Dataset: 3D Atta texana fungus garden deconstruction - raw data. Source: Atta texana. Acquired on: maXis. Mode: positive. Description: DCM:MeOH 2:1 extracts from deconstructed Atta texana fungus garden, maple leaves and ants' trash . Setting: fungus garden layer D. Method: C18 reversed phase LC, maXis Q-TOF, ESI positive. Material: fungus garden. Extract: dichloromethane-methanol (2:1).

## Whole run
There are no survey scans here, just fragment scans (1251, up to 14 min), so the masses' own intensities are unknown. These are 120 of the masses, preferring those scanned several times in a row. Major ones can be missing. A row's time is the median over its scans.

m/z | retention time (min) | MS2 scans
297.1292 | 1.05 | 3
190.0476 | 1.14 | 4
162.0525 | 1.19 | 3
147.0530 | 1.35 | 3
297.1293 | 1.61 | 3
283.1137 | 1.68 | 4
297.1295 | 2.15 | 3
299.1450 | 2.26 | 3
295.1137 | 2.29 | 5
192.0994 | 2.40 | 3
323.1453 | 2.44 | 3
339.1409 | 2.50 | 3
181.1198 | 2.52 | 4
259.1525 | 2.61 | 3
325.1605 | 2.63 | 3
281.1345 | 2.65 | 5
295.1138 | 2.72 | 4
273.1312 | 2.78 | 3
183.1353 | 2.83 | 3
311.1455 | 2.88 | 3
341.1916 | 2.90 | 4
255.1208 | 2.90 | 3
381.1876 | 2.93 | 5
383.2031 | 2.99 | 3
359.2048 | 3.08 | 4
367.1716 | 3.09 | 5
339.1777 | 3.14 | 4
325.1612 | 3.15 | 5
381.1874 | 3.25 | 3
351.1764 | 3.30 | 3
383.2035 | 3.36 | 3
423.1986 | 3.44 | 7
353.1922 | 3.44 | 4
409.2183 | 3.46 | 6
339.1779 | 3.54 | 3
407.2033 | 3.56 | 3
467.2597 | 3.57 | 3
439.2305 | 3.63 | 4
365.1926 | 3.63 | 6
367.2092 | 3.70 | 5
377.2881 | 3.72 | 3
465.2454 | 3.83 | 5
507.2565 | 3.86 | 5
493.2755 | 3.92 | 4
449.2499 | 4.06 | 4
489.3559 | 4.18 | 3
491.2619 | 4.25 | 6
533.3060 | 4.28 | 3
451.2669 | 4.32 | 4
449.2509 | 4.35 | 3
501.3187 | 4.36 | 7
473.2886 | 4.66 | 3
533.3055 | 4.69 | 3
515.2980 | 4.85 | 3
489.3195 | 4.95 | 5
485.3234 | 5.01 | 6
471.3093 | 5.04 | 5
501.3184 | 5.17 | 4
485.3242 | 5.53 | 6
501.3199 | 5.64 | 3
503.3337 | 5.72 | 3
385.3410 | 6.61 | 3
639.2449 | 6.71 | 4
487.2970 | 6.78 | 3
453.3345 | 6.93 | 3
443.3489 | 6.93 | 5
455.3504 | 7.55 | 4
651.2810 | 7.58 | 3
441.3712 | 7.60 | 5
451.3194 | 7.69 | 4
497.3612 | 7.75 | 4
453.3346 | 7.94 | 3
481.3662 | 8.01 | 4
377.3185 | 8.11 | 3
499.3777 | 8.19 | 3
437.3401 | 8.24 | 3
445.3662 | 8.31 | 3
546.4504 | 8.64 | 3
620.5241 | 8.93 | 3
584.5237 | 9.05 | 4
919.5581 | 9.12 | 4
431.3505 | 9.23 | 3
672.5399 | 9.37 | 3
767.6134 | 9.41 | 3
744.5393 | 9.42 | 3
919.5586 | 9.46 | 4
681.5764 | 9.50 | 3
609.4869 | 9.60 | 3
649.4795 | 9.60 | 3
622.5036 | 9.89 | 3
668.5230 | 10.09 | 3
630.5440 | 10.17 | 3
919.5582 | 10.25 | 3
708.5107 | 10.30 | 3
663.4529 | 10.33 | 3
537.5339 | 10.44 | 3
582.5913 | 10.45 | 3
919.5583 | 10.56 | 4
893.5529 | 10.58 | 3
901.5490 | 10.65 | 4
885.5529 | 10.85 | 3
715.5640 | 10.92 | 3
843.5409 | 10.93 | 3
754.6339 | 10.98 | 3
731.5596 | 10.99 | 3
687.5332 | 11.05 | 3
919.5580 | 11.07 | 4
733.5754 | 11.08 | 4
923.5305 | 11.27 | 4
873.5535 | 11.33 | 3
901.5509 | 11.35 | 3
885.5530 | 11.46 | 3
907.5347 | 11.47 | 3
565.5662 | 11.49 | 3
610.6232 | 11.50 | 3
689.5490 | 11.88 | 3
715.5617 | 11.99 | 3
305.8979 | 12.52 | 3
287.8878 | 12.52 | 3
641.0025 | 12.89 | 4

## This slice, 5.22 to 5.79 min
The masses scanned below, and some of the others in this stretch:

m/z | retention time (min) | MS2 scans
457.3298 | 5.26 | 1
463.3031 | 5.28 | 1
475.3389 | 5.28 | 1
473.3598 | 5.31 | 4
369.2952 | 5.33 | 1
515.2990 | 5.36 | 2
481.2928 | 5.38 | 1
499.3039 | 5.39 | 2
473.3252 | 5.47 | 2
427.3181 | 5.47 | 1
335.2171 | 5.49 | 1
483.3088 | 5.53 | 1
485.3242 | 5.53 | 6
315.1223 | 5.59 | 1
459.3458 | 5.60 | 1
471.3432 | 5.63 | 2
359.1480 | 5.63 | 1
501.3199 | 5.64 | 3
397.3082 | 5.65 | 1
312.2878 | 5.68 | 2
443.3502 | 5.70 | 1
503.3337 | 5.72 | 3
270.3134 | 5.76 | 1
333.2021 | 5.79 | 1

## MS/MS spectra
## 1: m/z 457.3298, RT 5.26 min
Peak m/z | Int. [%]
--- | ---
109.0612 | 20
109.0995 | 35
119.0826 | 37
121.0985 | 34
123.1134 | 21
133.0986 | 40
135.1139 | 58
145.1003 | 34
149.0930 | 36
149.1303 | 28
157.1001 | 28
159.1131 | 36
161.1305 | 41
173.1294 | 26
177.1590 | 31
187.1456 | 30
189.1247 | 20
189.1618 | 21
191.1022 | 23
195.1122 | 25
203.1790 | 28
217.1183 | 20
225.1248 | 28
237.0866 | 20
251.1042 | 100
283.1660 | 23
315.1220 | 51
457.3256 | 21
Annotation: Ion formula probably C29H45O4+. Some main peaks are unassigned, so the spectrum may be mixed.

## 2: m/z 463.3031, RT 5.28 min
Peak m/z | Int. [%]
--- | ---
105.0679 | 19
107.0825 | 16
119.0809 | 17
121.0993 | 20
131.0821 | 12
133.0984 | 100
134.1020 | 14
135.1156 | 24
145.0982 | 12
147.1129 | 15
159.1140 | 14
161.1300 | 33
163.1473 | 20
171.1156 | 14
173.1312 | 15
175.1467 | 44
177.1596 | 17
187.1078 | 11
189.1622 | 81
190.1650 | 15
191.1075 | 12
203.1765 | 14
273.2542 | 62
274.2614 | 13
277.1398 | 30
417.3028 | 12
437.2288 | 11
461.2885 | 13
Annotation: Ion formula probably C27H43O6+. A better scan would help confirm this. Some main peaks are unassigned, so the spectrum may be mixed.

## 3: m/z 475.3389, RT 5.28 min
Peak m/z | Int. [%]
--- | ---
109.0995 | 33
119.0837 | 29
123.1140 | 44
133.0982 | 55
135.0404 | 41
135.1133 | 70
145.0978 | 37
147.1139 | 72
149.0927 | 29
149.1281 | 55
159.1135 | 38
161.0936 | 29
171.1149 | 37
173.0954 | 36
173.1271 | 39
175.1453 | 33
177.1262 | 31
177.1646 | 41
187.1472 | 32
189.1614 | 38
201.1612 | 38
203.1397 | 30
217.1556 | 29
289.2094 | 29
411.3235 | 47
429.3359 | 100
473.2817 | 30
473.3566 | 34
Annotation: Composition C29H47O5+; not identified further. A better scan would help confirm this. Some main peaks are unassigned, so the spectrum may be mixed.

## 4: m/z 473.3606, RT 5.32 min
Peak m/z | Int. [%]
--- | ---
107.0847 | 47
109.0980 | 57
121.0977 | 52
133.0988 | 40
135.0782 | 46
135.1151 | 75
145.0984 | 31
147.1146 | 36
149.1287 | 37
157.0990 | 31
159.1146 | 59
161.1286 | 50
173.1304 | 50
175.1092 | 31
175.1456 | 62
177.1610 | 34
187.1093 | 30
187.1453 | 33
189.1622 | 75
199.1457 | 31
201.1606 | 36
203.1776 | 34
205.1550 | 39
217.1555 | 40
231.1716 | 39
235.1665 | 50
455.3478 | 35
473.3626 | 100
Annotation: Composition C30H49O4+; not identified further. Some main peaks are unassigned, so the spectrum may be mixed.

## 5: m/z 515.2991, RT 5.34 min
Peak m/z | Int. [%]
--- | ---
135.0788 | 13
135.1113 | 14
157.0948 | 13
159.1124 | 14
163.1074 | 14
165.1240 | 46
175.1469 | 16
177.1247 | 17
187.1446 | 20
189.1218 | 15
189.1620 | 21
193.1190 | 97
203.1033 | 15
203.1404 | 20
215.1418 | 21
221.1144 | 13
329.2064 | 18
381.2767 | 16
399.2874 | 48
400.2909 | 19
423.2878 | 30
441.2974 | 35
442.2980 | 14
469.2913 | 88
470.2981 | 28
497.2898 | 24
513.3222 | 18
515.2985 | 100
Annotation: Composition C30H43O7+; not identified further. A better scan would help confirm this. Some main peaks are unassigned, so the spectrum may be mixed.

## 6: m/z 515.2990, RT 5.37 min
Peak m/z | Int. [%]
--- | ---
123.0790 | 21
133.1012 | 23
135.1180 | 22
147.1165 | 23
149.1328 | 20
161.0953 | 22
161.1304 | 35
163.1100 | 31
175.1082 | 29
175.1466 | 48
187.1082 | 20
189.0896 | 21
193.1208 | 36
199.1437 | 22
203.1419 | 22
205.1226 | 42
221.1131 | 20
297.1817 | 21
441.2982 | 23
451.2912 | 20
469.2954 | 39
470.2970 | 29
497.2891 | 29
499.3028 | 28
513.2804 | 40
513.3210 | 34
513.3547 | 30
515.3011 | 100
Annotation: Composition C30H43O7+; not identified further.

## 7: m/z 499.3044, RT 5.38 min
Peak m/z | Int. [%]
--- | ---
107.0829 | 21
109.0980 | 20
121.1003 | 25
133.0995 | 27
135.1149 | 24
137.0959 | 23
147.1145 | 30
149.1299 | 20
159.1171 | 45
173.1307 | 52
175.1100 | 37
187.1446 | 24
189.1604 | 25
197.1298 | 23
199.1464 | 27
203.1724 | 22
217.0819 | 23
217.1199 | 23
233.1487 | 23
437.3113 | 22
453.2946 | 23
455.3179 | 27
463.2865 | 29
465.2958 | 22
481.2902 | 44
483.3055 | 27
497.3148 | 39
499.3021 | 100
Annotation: Composition C30H43O6+; not identified further. A better scan would help confirm this. Some main peaks are unassigned, so the spectrum may be mixed.

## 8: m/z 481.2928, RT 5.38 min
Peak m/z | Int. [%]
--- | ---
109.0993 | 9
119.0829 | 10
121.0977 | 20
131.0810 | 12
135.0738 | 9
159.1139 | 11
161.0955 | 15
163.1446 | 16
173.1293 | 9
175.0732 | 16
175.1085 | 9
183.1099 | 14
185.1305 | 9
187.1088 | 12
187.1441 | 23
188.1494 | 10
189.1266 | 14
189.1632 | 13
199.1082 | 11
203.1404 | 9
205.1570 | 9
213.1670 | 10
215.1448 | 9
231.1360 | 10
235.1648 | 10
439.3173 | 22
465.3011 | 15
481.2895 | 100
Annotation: Composition C28H42NaO5+; not identified further. This ion alone may not settle the call. Confidence 0.90.
Peak formulas, by exact mass:
- 161.0955 = C11H13O+
- 175.0732 = C9H12NaO2+
- 175.1085 = C10H16NaO+
- 187.1088 = C11H16NaO+
- 189.1266 = C13H17O+
- 189.1632 = C14H21+
- 199.1082 = C12H16NaO+
- 203.1404 = C12H20NaO+
- 205.1570 = C12H22NaO+
- 231.1360 = C13H20NaO2+
- 481.2895 = C28H42NaO5+ precursor

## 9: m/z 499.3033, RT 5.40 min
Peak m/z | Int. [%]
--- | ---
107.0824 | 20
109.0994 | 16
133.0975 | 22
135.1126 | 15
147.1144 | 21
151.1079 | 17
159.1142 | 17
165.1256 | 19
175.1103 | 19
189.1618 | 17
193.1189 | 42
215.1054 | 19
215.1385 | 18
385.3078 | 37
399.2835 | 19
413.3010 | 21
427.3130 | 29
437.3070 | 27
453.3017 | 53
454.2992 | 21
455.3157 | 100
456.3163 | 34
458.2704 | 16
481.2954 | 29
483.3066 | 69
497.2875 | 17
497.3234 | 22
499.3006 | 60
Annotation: Small ions: 151.1079 C5H15N2O3+, 135.1126 C5H15N2O2+. Formula: undetermined. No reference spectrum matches.

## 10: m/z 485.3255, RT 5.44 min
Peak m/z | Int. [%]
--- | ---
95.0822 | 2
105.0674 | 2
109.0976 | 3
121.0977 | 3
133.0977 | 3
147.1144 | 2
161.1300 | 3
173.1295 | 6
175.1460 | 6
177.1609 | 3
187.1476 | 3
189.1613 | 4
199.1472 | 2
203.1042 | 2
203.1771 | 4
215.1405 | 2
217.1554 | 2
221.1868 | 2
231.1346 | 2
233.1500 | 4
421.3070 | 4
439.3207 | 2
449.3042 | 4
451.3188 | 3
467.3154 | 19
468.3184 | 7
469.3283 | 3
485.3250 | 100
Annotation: Composition C30H45O5+; not identified further. A better scan would help confirm this.

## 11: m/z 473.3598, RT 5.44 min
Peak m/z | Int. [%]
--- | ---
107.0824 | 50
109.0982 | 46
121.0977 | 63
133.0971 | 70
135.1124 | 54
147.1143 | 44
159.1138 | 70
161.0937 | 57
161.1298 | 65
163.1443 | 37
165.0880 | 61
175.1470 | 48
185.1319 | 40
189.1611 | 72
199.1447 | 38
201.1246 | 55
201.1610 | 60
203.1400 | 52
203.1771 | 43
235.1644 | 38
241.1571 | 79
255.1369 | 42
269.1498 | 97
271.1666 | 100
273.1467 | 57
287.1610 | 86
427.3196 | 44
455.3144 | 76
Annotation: Composition C30H49O4+; not identified further. A better scan would help confirm this. Some main peaks are unassigned, so the spectrum may be mixed.

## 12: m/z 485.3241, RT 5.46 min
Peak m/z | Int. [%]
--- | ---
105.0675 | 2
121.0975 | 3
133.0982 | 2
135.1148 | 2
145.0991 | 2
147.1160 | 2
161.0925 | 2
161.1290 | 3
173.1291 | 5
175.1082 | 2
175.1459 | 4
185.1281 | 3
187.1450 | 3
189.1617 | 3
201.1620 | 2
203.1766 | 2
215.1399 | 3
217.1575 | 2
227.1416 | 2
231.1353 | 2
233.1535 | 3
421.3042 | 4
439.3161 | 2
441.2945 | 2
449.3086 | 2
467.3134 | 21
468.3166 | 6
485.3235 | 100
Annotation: Composition C30H45O5+; not identified further. A better scan would help confirm this.

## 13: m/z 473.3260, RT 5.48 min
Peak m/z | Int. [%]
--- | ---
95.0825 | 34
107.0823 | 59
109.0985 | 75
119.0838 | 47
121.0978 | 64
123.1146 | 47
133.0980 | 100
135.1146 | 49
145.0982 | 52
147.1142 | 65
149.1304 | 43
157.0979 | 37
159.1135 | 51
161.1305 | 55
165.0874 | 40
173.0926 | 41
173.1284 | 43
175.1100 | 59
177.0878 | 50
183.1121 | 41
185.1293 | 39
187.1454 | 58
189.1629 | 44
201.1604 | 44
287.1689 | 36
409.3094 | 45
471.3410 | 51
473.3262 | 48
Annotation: Composition C29H45O5+; not identified further. Some main peaks are unassigned, so the spectrum may be mixed.

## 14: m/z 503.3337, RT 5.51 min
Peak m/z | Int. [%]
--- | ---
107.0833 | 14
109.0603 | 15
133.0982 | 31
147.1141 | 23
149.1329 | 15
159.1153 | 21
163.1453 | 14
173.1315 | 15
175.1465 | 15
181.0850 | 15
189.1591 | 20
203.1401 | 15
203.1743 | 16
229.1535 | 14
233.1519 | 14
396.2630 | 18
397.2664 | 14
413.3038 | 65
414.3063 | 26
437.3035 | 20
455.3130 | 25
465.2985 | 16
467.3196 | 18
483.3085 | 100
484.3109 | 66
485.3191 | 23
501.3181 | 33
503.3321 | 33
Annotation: Ion formula probably C30H47O6+. A better scan would help confirm this. Some main peaks are unassigned, so the spectrum may be mixed.

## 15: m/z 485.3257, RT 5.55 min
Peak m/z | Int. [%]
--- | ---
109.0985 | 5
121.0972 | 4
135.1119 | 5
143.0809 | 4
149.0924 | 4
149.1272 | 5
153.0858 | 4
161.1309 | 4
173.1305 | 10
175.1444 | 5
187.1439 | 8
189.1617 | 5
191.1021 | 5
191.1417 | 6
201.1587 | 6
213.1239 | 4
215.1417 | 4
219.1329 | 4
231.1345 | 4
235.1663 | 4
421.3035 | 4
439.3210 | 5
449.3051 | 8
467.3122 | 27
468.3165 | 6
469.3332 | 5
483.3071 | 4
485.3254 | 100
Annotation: Composition C30H45O5+; not identified further.

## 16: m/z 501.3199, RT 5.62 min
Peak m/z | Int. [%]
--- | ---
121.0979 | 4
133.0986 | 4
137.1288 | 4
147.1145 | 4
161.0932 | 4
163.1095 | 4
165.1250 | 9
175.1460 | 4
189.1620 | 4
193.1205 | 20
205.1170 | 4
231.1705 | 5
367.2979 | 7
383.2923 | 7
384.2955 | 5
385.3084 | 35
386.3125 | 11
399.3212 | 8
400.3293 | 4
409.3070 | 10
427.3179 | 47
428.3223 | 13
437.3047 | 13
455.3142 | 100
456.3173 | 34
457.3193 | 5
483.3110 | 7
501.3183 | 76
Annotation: Ion formula probably C30H45O6+. A better scan would help confirm this. Confidence 0.90.
Peak formulas, by exact mass:
- 367.2979 = C26H39O+ (loss of C4H6O5)
- 383.2923 = C26H39O2+ (loss of C4H6O4)
- 385.3084 = C26H41O2+ (loss of C4H4O4)
- 437.3047 = C29H41O3+ (loss of CH2O2 + H2O)
- 455.3142 = C29H43O4+ (loss of CH2O2)
- 483.3110 = C30H43O5+ (loss of H2O)
- 501.3183 = C30H45O6+ precursor

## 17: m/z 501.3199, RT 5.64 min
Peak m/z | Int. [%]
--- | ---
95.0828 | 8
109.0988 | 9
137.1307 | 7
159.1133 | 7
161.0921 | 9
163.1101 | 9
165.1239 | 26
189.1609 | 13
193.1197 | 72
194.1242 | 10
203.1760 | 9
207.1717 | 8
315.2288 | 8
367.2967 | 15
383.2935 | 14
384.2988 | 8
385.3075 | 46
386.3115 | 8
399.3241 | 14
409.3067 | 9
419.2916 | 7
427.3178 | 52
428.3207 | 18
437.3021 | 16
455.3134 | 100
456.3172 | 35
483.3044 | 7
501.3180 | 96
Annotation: Ion formula probably C30H45O6+. A better scan would help confirm this.

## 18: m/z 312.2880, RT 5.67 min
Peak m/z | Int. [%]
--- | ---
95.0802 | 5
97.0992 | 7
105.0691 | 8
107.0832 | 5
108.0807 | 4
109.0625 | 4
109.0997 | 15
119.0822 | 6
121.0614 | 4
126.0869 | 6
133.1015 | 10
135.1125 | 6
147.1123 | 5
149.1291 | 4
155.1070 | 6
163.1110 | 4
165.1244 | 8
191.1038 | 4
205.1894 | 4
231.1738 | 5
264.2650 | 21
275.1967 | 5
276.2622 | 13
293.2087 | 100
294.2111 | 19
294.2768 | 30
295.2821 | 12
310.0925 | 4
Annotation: Composition C19H38NO2+; not identified further. Some main peaks are unassigned, so the spectrum may be mixed.

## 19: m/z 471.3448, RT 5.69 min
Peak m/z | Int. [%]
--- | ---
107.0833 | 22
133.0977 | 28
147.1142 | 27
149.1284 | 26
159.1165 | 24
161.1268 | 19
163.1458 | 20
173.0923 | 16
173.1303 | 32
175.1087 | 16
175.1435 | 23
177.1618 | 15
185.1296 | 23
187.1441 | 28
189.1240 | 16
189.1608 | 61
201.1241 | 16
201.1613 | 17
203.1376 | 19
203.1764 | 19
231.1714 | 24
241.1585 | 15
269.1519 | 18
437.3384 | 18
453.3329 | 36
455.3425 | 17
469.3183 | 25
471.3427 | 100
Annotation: Neutral losses: H2O to 453.3329. Small ions: 159.1165 C12H15+, 149.1284 C6H17N2O2+. Formula: undetermined. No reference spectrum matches.

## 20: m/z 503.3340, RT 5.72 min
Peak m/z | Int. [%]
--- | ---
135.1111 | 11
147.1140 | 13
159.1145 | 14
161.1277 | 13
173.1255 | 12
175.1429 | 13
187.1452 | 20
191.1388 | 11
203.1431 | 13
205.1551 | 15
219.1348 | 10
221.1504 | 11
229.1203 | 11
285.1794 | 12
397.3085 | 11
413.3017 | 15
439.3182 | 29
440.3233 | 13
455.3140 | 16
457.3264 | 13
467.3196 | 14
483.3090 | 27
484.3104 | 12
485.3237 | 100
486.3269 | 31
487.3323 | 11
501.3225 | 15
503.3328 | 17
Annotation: Ion formula probably C28H48NaO6+. A better scan would help confirm this. Confidence 0.82.
Peak formulas, by exact mass:
- 203.1431 = C14H19O+
- 205.1551 = C12H22NaO+
- 219.1348 = C12H20NaO2+
- 221.1504 = C12H22NaO2+
- 229.1203 = C13H18NaO2+
- 413.3017 = C25H42NaO3+ (loss of C3H6O3)
- 439.3182 = C27H44NaO3+ (loss of CH2O2 + H2O)
- 455.3140 = C27H44NaO4+ (loss of CH4O2)
- 457.3264 = C27H46NaO4+ (loss of CH2O2)
- 485.3237 = C28H46NaO5+ (loss of H2O)
- 503.3328 = C28H48NaO6+ precursor

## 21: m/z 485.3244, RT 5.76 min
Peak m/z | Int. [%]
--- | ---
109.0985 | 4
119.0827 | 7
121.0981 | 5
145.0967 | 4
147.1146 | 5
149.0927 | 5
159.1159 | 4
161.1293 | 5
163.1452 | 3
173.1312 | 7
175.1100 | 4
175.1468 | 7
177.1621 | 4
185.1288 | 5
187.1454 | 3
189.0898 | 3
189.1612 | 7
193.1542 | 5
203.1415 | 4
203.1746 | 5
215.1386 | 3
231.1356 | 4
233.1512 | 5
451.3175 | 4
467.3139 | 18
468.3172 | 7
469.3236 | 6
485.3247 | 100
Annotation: Composition C30H45O5+; not identified further. A better scan would help confirm this.

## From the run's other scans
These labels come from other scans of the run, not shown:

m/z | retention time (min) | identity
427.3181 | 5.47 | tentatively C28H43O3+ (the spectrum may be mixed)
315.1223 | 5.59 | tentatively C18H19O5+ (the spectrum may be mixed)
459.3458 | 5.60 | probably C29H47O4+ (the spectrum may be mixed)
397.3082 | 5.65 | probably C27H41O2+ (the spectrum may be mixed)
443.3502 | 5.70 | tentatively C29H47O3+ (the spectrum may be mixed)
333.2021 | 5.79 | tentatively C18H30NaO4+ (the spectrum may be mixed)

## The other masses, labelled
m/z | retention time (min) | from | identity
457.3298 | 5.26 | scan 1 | tentatively C29H45O4+ (the spectrum may be mixed)
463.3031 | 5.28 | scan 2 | tentatively C27H43O6+ (the spectrum may be mixed)
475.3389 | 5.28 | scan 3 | probably C29H47O5+ (the spectrum may be mixed)
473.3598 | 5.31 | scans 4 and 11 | probably C30H49O4+ (the spectrum may be mixed)
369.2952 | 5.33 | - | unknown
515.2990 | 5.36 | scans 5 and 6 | probably C30H43O7+ (the spectrum may be mixed)
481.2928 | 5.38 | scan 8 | probably C28H42NaO5+
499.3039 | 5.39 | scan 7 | probably C30H43O6+ (the spectrum may be mixed)
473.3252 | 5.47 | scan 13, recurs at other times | probably C29H45O5+ (the spectrum may be mixed) (perhaps background, or a peak's tail)
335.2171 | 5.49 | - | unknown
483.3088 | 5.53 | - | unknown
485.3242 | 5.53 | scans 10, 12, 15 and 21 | probably C30H45O5+
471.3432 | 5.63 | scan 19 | unknown
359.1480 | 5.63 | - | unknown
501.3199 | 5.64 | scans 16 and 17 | tentatively C30H45O6+
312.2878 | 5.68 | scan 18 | probably C19H38NO2+ (the spectrum may be mixed)
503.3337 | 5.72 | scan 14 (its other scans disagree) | tentatively C30H47O6+ (the spectrum may be mixed)
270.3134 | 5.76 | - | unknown